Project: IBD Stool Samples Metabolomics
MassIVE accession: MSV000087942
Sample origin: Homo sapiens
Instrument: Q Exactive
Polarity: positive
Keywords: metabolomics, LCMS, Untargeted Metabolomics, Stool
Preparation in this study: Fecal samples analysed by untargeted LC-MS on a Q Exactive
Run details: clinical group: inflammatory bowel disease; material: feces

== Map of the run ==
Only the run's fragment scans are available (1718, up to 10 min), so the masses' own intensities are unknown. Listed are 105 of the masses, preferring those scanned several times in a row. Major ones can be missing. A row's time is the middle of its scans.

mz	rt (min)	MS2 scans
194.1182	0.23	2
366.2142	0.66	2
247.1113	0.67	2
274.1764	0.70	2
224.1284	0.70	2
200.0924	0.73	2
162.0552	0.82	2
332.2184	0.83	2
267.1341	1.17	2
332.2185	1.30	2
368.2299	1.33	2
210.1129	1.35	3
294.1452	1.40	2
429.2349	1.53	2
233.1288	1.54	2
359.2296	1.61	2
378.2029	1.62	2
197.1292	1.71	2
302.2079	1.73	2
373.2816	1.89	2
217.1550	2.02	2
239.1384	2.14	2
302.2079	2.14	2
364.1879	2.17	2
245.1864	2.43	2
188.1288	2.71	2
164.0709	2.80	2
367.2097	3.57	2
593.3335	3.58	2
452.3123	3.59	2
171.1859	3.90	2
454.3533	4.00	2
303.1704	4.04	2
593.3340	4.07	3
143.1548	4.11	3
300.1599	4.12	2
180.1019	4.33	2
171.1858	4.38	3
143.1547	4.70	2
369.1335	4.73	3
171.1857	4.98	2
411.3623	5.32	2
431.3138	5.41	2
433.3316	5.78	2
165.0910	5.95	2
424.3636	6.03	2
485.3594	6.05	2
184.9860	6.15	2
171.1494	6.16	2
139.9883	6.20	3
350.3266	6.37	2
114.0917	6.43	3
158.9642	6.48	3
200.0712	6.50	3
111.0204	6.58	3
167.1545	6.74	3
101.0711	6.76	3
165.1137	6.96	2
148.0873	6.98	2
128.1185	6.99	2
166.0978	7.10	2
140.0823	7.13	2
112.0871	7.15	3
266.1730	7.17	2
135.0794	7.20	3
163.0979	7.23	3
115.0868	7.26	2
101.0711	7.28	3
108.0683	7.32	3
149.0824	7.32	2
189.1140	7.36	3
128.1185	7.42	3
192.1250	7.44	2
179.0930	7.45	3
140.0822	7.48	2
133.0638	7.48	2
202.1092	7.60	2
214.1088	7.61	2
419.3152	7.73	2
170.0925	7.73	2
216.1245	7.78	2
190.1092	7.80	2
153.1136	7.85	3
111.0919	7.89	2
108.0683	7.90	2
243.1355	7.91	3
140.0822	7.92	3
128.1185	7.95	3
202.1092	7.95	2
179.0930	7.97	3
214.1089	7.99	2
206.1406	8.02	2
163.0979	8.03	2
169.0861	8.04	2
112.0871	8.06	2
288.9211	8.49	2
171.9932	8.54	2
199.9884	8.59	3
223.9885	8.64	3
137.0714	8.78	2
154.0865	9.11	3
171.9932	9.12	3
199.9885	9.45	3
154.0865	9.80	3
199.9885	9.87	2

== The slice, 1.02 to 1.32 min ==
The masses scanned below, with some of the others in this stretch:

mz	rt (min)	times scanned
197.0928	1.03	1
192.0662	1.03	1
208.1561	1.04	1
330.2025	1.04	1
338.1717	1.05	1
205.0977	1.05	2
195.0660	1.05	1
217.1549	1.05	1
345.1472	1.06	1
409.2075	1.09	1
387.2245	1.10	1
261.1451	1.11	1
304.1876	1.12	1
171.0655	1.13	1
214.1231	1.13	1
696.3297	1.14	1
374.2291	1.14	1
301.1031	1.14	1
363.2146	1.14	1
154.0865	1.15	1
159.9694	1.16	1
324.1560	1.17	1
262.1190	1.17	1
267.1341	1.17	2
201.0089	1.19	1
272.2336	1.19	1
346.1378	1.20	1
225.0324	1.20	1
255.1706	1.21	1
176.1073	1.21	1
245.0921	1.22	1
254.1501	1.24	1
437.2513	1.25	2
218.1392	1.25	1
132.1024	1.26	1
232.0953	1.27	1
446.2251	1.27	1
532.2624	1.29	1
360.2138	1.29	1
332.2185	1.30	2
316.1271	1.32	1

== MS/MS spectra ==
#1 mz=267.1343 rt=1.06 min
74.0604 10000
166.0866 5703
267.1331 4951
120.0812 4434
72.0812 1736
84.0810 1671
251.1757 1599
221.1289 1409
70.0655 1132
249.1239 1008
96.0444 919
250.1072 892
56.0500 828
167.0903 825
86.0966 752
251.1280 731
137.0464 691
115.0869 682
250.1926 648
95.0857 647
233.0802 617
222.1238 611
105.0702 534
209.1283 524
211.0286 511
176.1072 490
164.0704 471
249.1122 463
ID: Tentative: H-Thr-Phe-OH (C13H18N2O4, [M+H]+), c1ccccc1CC(NC(=O)C(N)C(C)O)C(=O)O, or a close isomer. Belongs to Organic acids and derivatives > Carboxylic acids and derivatives.
Peak assignments:
- 56.0500 = C3H6N+
- 70.0655 = C4H8N+ loss of C9H11NO4
- 72.0812 = C4H10N+ loss of C9H9NO4
- 74.0604 = C3H8NO+ loss of C10H11NO3
- 84.0810 = C5H10N+ loss of C8H9NO4
- 86.0966 = C5H12N+ loss of C8H7NO4
- 96.0444 = C5H6NO+ loss of C8H13NO3
- 120.0812 = C8H10N+ loss of C5H9NO4
- 166.0866 = C9H12NO2+ loss of C4H7NO2
- 221.1289 = C12H17N2O2+ loss of CH2O2
- 249.1239 = C13H17N2O3+ loss of H2O
- 267.1331 = C13H19N2O4+ precursor

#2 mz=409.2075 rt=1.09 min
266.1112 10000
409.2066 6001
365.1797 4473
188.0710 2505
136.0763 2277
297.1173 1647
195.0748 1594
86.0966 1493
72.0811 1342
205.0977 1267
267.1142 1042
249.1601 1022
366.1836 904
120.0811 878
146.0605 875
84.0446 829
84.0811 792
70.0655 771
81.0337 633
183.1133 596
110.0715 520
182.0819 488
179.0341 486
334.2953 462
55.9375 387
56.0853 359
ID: Tentative composition C19H29N4O6+. This scan alone may not settle the call.

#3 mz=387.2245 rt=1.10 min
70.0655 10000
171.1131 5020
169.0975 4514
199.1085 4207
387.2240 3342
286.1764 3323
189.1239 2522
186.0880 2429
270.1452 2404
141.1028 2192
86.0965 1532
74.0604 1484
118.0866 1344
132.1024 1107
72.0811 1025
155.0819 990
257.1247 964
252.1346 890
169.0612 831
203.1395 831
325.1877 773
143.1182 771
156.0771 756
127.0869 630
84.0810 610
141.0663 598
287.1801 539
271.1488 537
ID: Ion C17H31N4O6+, likely [M+H]+ of C17H30N4O6; structure open. (p = 0.96).
Peak assignments:
- 70.0655 = C4H8N+
- 72.0811 = C4H10N+
- 74.0604 = C3H8NO+
- 84.0810 = C5H10N+
- 86.0965 = C5H12N+
- 118.0866 = C5H12NO2+
- 127.0869 = C6H11N2O+
- 132.1024 = C6H14NO2+
- 141.0663 = C6H9N2O2+
- 141.1028 = C7H13N2O+
- 143.1182 = C7H15N2O+
- 155.0819 = C7H11N2O2+
- 156.0771 = C6H10N3O2+
- 169.0612 = C7H9N2O3+
- 169.0975 = C8H13N2O2+
- 171.1131 = C8H15N2O2+
- 186.0880 = C7H12N3O3+
- 189.1239 = C8H17N2O3+ loss of C9H14N2O3
- 199.1085 = C9H15N2O3+ loss of C8H16N2O3
- 203.1395 = C9H19N2O3+ loss of C8H12N2O3
- 252.1346 = C12H18N3O3+ loss of C5H13NO3
- 257.1247 = C10H17N4O4+ loss of C7H14O2
- 270.1452 = C12H20N3O4+ loss of C5H11NO2
- 286.1764 = C13H24N3O4+ loss of C4H7NO2
- 325.1877 = C15H25N4O4+ loss of C2H6O2
- 387.2240 = C17H31N4O6+ precursor
Candidates for C17H30N4O6 [M+H]+, with the chance of each:
- 20% CC(NC(=O)C1CCCN1C(=O)C(N)C(C)O)C(=O)NC(C(=O)O)C(C)C (in silico)
- 80% not listed

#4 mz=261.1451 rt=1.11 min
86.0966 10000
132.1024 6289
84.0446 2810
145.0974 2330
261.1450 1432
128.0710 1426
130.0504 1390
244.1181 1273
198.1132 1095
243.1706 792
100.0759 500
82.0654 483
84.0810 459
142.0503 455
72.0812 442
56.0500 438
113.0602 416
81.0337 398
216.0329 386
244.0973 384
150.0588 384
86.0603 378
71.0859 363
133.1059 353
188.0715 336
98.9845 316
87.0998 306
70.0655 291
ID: Level 3: C11H20N2O5 | [M+H]+ | gamma-Glutamylleucine or isomer | CC(C)CC(N=C(O)CCC(N)C(=O)O)C(=O)O. Class: Organic acids and derivatives > Carboxylic acids and derivatives.
Peak assignments:
- 56.0500 = C3H6N+
- 84.0446 = C4H6NO+ loss of C7H15NO4
- 86.0603 = C4H8NO+ loss of C7H13NO4
- 86.0966 = C5H12N+ loss of C6H9NO5
- 130.0504 = C5H8NO3+ loss of C6H13NO2
- 132.1024 = C6H14NO2+ loss of C5H7NO3
- 142.0503 = C6H8NO3+ loss of C5H13NO2
- 198.1132 = C10H16NO3+ loss of CH5NO2
- 244.1181 = C11H18NO5+ loss of NH3
- 261.1450 = C11H21N2O5+ precursor

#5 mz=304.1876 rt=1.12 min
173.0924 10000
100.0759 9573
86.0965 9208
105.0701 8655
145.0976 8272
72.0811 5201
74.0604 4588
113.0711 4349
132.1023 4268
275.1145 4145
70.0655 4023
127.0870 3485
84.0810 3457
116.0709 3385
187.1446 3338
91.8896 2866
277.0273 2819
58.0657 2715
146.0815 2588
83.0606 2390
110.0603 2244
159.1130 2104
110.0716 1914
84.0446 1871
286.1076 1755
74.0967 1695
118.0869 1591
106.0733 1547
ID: Ion C13H26N3O5+, likely [M+H]+ of C13H25N3O5; structure open. (p = 0.92).
Peak assignments:
- 58.0657 = C3H8N+
- 70.0655 = C4H8N+
- 72.0811 = C4H10N+
- 74.0604 = C3H8NO+
- 74.0967 = C4H12N+
- 83.0606 = C4H7N2+
- 84.0446 = C4H6NO+
- 84.0810 = C5H10N+
- 86.0965 = C5H12N+
- 100.0759 = C5H10NO+
- 105.0701 = C8H9+
- 110.0603 = C6H8NO+ loss of C7H18N2O4
- 110.0716 = C5H8N3+ loss of C8H18O5
- 113.0711 = C5H9N2O+ loss of C8H17NO4
- 116.0709 = C5H10NO2+ loss of C8H16N2O3
- 118.0869 = C5H12NO2+ loss of C8H14N2O3
- 127.0870 = C6H11N2O+ loss of C7H15NO4
- 132.1023 = C6H14NO2+ loss of C7H12N2O3
- 145.0976 = C6H13N2O2+ loss of C7H13NO3
- 146.0815 = C6H12NO3+ loss of C7H14N2O2
- 159.1130 = C7H15N2O2+ loss of C6H11NO3
- 173.0924 = C7H13N2O3+ loss of C6H13NO2
- 187.1446 = C9H19N2O2+ loss of C4H7NO3

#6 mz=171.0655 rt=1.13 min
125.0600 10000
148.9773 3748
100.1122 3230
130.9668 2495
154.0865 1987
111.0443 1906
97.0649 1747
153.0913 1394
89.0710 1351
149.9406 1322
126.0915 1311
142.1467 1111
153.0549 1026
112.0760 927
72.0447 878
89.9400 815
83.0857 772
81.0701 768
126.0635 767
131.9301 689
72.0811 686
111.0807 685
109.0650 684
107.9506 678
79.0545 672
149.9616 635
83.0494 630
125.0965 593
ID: Ion C8H11O4+, likely [M+H]+ of C8H10O4; structure open. Much of the strong signal is not assigned to this ion.

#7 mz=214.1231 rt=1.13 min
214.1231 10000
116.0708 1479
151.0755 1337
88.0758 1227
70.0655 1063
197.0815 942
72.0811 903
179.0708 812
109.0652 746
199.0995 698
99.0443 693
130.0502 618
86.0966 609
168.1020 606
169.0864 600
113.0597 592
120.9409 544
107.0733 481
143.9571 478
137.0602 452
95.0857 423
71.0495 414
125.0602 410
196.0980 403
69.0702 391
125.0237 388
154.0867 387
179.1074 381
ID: Fragments with one fitting formula: 109.0652 C7H9O+, 95.0857 C7H11+, 70.0655 C4H8N+, 69.0702 C5H9+. Often a marker: 70.0655 (proline immonium); isomers are possible.

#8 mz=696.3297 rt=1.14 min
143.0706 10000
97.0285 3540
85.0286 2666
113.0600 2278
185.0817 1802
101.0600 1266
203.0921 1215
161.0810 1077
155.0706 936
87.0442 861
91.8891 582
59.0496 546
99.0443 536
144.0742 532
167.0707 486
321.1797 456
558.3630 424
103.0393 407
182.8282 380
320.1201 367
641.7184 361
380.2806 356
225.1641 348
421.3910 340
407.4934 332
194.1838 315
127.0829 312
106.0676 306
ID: Ion C27H54NO19+, likely [M+NH4]+ of C27H50O19; structure open. (p = 0.78).
Peak assignments:
- 59.0496 = C3H7O+
- 85.0286 = C4H5O2+
- 87.0442 = C4H7O2+
- 97.0285 = C5H5O2+
- 99.0443 = C5H7O2+
- 101.0600 = C5H9O2+
- 103.0393 = C4H7O3+
- 113.0600 = C6H9O2+
- 143.0706 = C7H11O3+
- 155.0706 = C8H11O3+
- 161.0810 = C7H13O4+
- 167.0707 = C9H11O3+
- 185.0817 = C9H13O4+
- 203.0921 = C9H15O5+

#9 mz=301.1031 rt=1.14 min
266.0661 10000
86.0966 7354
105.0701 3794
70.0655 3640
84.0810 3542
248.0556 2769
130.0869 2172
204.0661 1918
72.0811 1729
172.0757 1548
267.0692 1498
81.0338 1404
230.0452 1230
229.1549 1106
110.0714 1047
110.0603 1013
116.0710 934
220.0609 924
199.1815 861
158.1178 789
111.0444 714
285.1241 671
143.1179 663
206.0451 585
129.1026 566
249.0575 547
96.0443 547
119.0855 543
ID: [M+NH4]+ of C12H13NO7; a weak lead is O=C(O)CCC(Nc1c(O)cccc1C(=O)O)C(=O)O or something close to it. (p = 0.55).
Peak assignments:
- 70.0655 = C4H8N+
- 72.0811 = C4H10N+
- 81.0338 = C5H5O+
- 84.0810 = C5H10N+
- 86.0966 = C5H12N+
- 96.0443 = C5H6NO+
- 105.0701 = C8H9+ loss of C4H8N2O7
- 110.0603 = C6H8NO+ loss of C6H9NO6
- 111.0444 = C6H7O2+ loss of C6H10N2O5
- 116.0710 = C5H10NO2+ loss of C7H7NO5
- 119.0855 = C9H11+ loss of C3H6N2O7
- 129.1026 = C6H13N2O+ loss of C6H4O6
- 130.0869 = C6H12NO2+ loss of C6H5NO5
- 172.0757 = C11H10NO+
- 204.0661 = C11H10NO3+
- 206.0451 = C10H8NO4+
- 220.0609 = C11H10NO4+
- 230.0452 = C12H8NO4+
- 248.0556 = C12H10NO5+ loss of 2 H2O + NH3
- 266.0661 = C12H12NO6+ loss of H2O + NH3
Candidates for C12H13NO7 [M+NH4]+, with the chance of each:
- 26% O=C(O)CCC(Nc1c(O)cccc1C(=O)O)C(=O)O
- 21% O=C(O)CCC(Nc1cc(C(=O)O)ccc1O)C(=O)O
- 53% not listed

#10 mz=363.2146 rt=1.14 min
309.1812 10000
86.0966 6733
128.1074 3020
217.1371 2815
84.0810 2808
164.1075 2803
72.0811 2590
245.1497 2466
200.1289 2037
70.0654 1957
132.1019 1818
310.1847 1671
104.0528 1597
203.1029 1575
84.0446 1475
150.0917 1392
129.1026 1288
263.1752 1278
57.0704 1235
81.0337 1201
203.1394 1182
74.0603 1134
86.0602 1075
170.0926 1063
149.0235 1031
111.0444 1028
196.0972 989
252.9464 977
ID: Fragments with one fitting formula: 170.0926 C7H12N3O2+, 164.1075 C10H14NO+, 150.0917 C9H12NO+, 132.1019 C6H14NO2+, 129.1026 C6H13N2O+, 128.1074 C7H14NO+, 111.0444 C6H7O2+, 86.0966 C5H12N+, 86.0602 C4H8NO+, 84.0810 C5H10N+, 84.0446 C4H6NO+, 81.0337 C5H5O+, 74.0603 C3H8NO+, 72.0811 C4H10N+, 70.0654 C4H8N+, 57.0704 C4H9+. Often a marker: 86.0966 (leucine or isoleucine immonium), 84.0810 (lysine or pipecolate immonium), 70.0654 (proline immonium); isomers are possible.

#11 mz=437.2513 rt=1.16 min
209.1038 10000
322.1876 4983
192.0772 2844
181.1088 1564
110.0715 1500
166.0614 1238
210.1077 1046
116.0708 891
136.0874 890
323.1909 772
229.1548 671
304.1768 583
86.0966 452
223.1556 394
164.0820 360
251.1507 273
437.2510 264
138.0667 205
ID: Ion C20H33N6O5+, likely [M+H]+ of C20H32N6O5; structure open. (p = 1.00). Class: Polypeptides.
Peak assignments:
- 86.0966 = C5H12N+
- 110.0715 = C5H8N3+
- 116.0708 = C5H10NO2+
- 136.0874 = C7H10N3+
- 166.0614 = C7H8N3O2+
- 181.1088 = C8H13N4O+
- 192.0772 = C9H10N3O2+
- 209.1038 = C9H13N4O2+
- 229.1548 = C11H21N2O3+
- 304.1768 = C15H22N5O2+ loss of C5H11NO3
- 322.1876 = C15H24N5O3+ loss of C5H9NO2
- 437.2510 = C20H33N6O5+ precursor
Candidates for C20H32N6O5 [M+H]+, with the chance of each:
- 7% CC(C)CC(NC(=O)C(Cc1cnc[nH]1)NC(=O)C(C)N)C(=O)N1CCCC1C(=O)O (in silico)
- 5% CCC(C)C(NC(=O)C(Cc1cnc[nH]1)NC(=O)C(C)N)C(=O)N1CCCC1C(=O)O (in silico)
- 88% not listed

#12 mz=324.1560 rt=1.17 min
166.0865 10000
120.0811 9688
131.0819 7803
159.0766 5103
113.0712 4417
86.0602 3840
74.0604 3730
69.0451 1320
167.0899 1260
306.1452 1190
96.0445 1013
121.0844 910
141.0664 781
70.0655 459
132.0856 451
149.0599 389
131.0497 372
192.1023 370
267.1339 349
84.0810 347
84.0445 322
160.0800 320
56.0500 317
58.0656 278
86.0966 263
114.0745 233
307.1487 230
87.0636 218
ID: [M+H]+ of C15H21N3O5; a weak lead is Gly-Thr-Phe, CC(O)C(NC(=O)CN)C(=O)NC(Cc1ccccc1)C(=O)O or something close to it. (p = 0.62). Class: Carboxylic acids and derivatives.
Peak assignments:
- 69.0451 = C3H5N2+
- 70.0655 = C4H8N+
- 74.0604 = C3H8NO+
- 86.0602 = C4H8NO+
- 96.0445 = C5H6NO+
- 113.0712 = C5H9N2O+
- 120.0811 = C8H10N+
- 131.0819 = C5H11N2O2+ loss of C10H11NO3
- 141.0664 = C6H9N2O2+ loss of C9H13NO3
- 159.0766 = C6H11N2O3+ loss of C9H11NO2
- 166.0865 = C9H12NO2+ loss of C6H10N2O3
- 306.1452 = C15H20N3O4+ loss of H2O

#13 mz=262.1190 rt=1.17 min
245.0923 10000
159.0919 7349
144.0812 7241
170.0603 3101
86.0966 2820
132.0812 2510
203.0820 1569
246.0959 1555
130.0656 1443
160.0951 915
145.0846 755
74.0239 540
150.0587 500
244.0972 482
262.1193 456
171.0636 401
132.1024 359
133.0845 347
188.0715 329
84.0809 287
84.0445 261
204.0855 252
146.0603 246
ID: Tentative: Trp-gly (C13H15N3O3, [M+H]+), c1[nH]c2ccccc2c1CC(N)C(=O)NCC(=O)O, or a close isomer. Belongs to Carboxylic acids and derivatives.
Peak assignments:
- 74.0239 = C2H4NO2+ loss of C11H12N2O
- 130.0656 = C9H8N+ loss of C4H8N2O3
- 132.0812 = C9H10N+ loss of C4H6N2O3
- 144.0812 = C10H10N+ loss of C3H6N2O3
- 159.0919 = C10H11N2+ loss of C3H5NO3
- 170.0603 = C11H8NO+ loss of C2H8N2O2
- 203.0820 = C11H11N2O2+ loss of C2H5NO
- 245.0923 = C13H13N2O3+ loss of NH3
- 262.1193 = C13H16N3O3+ precursor

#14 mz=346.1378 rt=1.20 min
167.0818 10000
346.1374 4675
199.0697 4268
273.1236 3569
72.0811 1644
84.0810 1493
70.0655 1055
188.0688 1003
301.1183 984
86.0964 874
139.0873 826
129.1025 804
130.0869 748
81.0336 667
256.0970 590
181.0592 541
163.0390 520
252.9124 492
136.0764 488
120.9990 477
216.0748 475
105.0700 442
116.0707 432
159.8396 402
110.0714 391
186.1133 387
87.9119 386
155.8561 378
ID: Appears at about the same time as scan 12, and the two masses fit one molecule, C15H21N3O5, as [M+H]+ there and [M+Na]+ here. From this scan alone: [M+Na]+ of C15H21N3O5; a weak lead is Ala-Ser-Phe, CC(N)C(=O)NC(CO)C(=O)NC(Cc1ccccc1)C(=O)O or something close to it. (p = 0.68). Class: Polypeptides. This ion alone may not settle the call.
Peak assignments:
- 70.0655 = C4H8N+
- 72.0811 = C4H10N+
- 81.0336 = C5H5O+
- 84.0810 = C5H10N+
- 86.0964 = C5H12N+
- 105.0700 = C8H9+
- 116.0707 = C5H10NO2+
- 129.1025 = C6H13N2O+
- 130.0869 = C6H12NO2+
- 136.0764 = C8H10NO+
- 139.0873 = C7H11N2O+
- 163.0390 = C9H7O3+ loss of C6H14N3NaO2
- 167.0818 = C8H11N2O2+ loss of C7H10NNaO3
- 181.0592 = C6H10N2NaO3+ loss of C9H11NO2
- 188.0688 = C9H11NNaO2+ loss of C6H10N2O3
- 199.0697 = C6H12N2NaO4+ loss of C9H9NO
- 216.0748 = C9H11N3NaO2+ loss of C6H10O3
- 256.0970 = C15H14NO3+
- 273.1236 = C15H17N2O3+
- 346.1374 = C15H21N3NaO5+ precursor

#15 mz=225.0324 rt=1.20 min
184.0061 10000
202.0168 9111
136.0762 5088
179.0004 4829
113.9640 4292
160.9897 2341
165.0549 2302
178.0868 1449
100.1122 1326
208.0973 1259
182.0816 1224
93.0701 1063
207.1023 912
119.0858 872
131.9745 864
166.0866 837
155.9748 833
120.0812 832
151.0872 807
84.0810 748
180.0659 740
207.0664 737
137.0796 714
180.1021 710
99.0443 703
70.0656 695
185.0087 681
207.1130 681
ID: Likely iron adduct ion: FeC8H13N2O2+. (p = 0.86)

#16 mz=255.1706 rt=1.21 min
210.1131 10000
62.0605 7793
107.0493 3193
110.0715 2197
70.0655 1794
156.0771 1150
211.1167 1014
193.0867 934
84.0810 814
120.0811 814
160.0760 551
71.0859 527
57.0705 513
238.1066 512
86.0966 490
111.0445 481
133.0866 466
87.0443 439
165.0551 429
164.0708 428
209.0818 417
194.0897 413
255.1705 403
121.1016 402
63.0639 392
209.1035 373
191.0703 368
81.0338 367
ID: Tentative composition C13H23N2O3+. (p = 0.90).
Peak assignments:
- 57.0705 = C4H9+ loss of C9H14N2O3
- 62.0605 = C2H8NO+ loss of C11H15NO2
- 70.0655 = C4H8N+ loss of C9H15NO3
- 71.0859 = C5H11+ loss of C8H12N2O3
- 84.0810 = C5H10N+ loss of C8H13NO3
- 86.0966 = C5H12N+ loss of C8H11NO3
- 87.0443 = C4H7O2+ loss of C9H16N2O
- 107.0493 = C7H7O+ loss of C6H16N2O2
- 111.0445 = C6H7O2+ loss of C7H16N2O
- 120.0811 = C8H10N+ loss of C5H13NO3
- 121.1016 = C9H13+ loss of C4H10N2O3
- 160.0760 = C10H10NO+
- 210.1131 = C11H16NO3+ loss of C2H7N
- 255.1705 = C13H23N2O3+ precursor

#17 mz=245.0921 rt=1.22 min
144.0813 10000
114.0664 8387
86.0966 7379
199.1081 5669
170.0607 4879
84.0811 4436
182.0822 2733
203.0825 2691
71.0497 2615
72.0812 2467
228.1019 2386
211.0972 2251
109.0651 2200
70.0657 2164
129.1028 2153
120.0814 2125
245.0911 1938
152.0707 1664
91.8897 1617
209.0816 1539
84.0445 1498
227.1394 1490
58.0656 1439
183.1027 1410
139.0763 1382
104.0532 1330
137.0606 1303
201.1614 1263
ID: Comes out with scan 13, and together they fit one molecule, C13H15N3O3, as [M+H]+ there and [M+H-NH3]+ here. The ion is then C13H13N2O3+.

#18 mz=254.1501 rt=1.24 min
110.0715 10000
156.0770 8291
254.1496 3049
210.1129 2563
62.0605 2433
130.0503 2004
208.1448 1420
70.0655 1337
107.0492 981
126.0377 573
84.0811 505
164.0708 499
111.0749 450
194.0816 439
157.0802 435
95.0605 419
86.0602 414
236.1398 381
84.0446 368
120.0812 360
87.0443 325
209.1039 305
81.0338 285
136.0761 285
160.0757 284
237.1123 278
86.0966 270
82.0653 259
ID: [M+H]+ of C12H19N3O3; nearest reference CCCCCC(=O)NC(Cc1c[nH]cn1)C(=O)O, or a close isomer. Ambiguous: His-C6:0 (CCCCCC(=O)NC(Cc1ncc[nH]1)C(=O)O) fits too.
Peak assignments:
- 70.0655 = C4H8N+ loss of C8H12N2O3
- 84.0446 = C4H6NO+ loss of C8H14N2O2
- 84.0811 = C5H10N+ loss of C7H10N2O3
- 86.0966 = C5H12N+ loss of C7H8N2O3
- 95.0605 = C5H7N2+ loss of C7H13NO3
- 107.0492 = C7H7O+ loss of C5H13N3O2
- 110.0715 = C5H8N3+ loss of C7H12O3
- 120.0812 = C8H10N+ loss of C4H10N2O3
- 136.0761 = C8H10NO+ loss of C4H10N2O2
- 156.0770 = C6H10N3O2+ loss of C6H10O
- 194.0816 = C10H12NO3+ loss of C2H8N2
- 208.1448 = C11H18N3O+ loss of CH2O2
- 236.1398 = C12H18N3O2+ loss of H2O
- 254.1496 = C12H20N3O3+ precursor

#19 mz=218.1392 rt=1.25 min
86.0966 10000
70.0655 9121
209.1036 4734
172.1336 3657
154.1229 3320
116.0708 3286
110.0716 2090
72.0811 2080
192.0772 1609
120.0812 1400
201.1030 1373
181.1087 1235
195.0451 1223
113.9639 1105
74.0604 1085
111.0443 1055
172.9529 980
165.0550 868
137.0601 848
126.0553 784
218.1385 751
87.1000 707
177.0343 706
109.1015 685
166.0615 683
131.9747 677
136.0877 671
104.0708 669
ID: Ion formula C10H20NO4+; adduct and structure open. (p = 0.98). Class: Carboxylic acids and derivatives.
Peak assignments:
- 70.0655 = C4H8N+ loss of C6H12O4
- 72.0811 = C4H10N+ loss of C6H10O4
- 74.0604 = C3H8NO+ loss of C7H12O3
- 86.0966 = C5H12N+ loss of C5H8O4
- 104.0708 = C4H10NO2+ loss of C6H10O2
- 109.1015 = C8H13+ loss of C2H7NO4
- 111.0443 = C6H7O2+
- 116.0708 = C5H10NO2+ loss of C5H10O2
- 120.0812 = C8H10N+
- 137.0601 = C8H9O2+
- 154.1229 = C9H16NO+ loss of CH2O2 + H2O
- 172.1336 = C9H18NO2+ loss of CH2O2
- 218.1385 = C10H20NO4+ precursor

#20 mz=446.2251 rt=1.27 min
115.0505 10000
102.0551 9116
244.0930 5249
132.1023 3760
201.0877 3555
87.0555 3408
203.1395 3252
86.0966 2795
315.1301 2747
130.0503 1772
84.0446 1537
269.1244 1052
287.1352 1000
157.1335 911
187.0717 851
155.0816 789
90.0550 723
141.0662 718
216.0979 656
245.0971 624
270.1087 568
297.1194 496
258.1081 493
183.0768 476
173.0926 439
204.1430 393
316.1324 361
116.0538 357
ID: [M+H]+ of C18H31N5O8; a weak lead is CC(C)CC(NC(=O)C(C)NC(=O)C(CCC(=O)O)NC(=O)CNC(=O)CN)C(=O)O or something close to it. (p = 0.51). Class: Carboxylic acids and derivatives.
Peak assignments:
- 84.0446 = C4H6NO+
- 86.0966 = C5H12N+
- 87.0555 = C3H7N2O+
- 90.0550 = C3H8NO2+
- 102.0551 = C4H8NO2+
- 115.0505 = C4H7N2O2+
- 130.0503 = C5H8NO3+
- 132.1023 = C6H14NO2+
- 141.0662 = C6H9N2O2+
- 155.0816 = C7H11N2O2+
- 157.1335 = C8H17N2O+
- 173.0926 = C7H13N2O3+
- 183.0768 = C8H11N2O3+
- 187.0717 = C7H11N2O4+
- 201.0877 = C8H13N2O4+
- 203.1395 = C9H19N2O3+
- 216.0979 = C8H14N3O4+
- 244.0930 = C9H14N3O5+
- 258.1081 = C10H16N3O5+ loss of C8H16N2O3
- 270.1087 = C11H16N3O5+ loss of C7H16N2O3
- 287.1352 = C11H19N4O5+ loss of C7H13NO3
- 297.1194 = C12H17N4O5+ loss of C6H15NO3
- 315.1301 = C12H19N4O6+ loss of C6H13NO2
Candidates for C18H31N5O8 [M+H]+, with the chance of each:
- 18% CC(C)CC(NC(=O)C(C)NC(=O)C(CCC(=O)O)NC(=O)CNC(=O)CN)C(=O)O
- 82% not listed

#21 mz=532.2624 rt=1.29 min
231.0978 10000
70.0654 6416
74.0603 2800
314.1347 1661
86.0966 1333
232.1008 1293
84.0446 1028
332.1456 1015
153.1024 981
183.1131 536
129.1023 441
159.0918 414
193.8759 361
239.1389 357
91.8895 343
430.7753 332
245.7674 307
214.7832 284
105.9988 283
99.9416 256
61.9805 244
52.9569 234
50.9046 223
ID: Tentative composition C22H38N5O10+. (p = 0.81).
Peak assignments:
- 70.0654 = C4H8N+
- 74.0603 = C3H8NO+
- 84.0446 = C4H6NO+
- 86.0966 = C5H12N+
- 129.1023 = C6H13N2O+
- 153.1024 = C8H13N2O+
- 159.0918 = C10H11N2+
- 183.1131 = C9H15N2O2+
- 231.0978 = C9H15N2O5+
- 314.1347 = C13H20N3O6+
- 332.1456 = C13H22N3O7+

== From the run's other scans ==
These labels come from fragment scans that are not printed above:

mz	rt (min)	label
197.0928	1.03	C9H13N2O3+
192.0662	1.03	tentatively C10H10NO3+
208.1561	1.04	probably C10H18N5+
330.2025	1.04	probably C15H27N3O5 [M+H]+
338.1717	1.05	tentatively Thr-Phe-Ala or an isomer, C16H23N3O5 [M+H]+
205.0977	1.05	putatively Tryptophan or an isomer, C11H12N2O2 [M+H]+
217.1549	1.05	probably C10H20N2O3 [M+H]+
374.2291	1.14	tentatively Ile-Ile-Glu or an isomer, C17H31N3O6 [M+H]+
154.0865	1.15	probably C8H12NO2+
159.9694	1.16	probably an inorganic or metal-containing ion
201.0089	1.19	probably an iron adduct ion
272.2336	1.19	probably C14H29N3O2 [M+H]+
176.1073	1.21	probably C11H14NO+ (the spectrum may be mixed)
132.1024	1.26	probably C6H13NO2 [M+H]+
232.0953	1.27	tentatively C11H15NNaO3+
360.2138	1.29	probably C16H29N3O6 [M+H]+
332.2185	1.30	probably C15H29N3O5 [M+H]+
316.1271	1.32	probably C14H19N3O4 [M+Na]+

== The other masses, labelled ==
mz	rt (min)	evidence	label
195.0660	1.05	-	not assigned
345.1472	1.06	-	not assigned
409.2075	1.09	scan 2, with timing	tentatively C19H29N4O6+, though it may just be [M+Na]+ of the molecule that gives 387.2245 (C17H30N4O6)
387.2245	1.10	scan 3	probably C17H30N4O6 [M+H]+
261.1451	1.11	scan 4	tentatively gamma-Glutamylleucine or an isomer, C11H20N2O5 [M+H]+
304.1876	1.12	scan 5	probably C13H25N3O5 [M+H]+
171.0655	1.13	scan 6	probably C8H10O4 [M+H]+ (the spectrum may be mixed)
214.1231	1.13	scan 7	not assigned
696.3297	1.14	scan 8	probably C27H50O19 [M+NH4]+
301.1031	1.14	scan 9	tentatively O=C(O)CCC(Nc1c(O)cccc1C(=O)O)C(=O)O or an isomer, C12H13NO7 [M+NH4]+
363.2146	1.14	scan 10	not assigned
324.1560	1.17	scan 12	tentatively Gly-Thr-Phe or an isomer, C15H21N3O5 [M+H]+
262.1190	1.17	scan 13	tentatively Trp-gly or an isomer, C13H15N3O3 [M+H]+
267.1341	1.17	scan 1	tentatively H-Thr-Phe-OH or an isomer, C13H18N2O4 [M+H]+
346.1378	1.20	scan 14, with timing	tentatively Ala-Ser-Phe or an isomer, C15H21N3O5 [M+Na]+, though it may just be [M+Na]+ of the molecule that gives 324.1560 (tentatively Gly-Thr-Phe or an isomer)
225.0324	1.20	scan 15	probably an iron adduct ion
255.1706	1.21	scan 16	tentatively C13H23N2O3+
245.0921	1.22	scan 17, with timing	probably [M+H-NH3]+ of the molecule that gives 262.1190 (tentatively Trp-gly or an isomer)
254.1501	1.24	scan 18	tentatively CCCCCC(=O)NC(Cc1c[nH]cn1)C(=O)O or an isomer, C12H19N3O3 [M+H]+
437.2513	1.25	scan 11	probably C20H32N6O5 [M+H]+
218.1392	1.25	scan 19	C10H20NO4+
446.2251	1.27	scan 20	tentatively CC(C)CC(NC(=O)C(C)NC(=O)C(CCC(=O)O)NC(=O)CNC(=O)CN)C(=O)O or an isomer, C18H31N5O8 [M+H]+
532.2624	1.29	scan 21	tentatively C22H38N5O10+

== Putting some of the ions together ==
- At 1.17 min, 2 masses probably come from one molecule, tentatively Trp-gly or an isomer (C13H15N3O3): 262.1190 [M+H]+ and 245.0921 [M+H-NH3]+.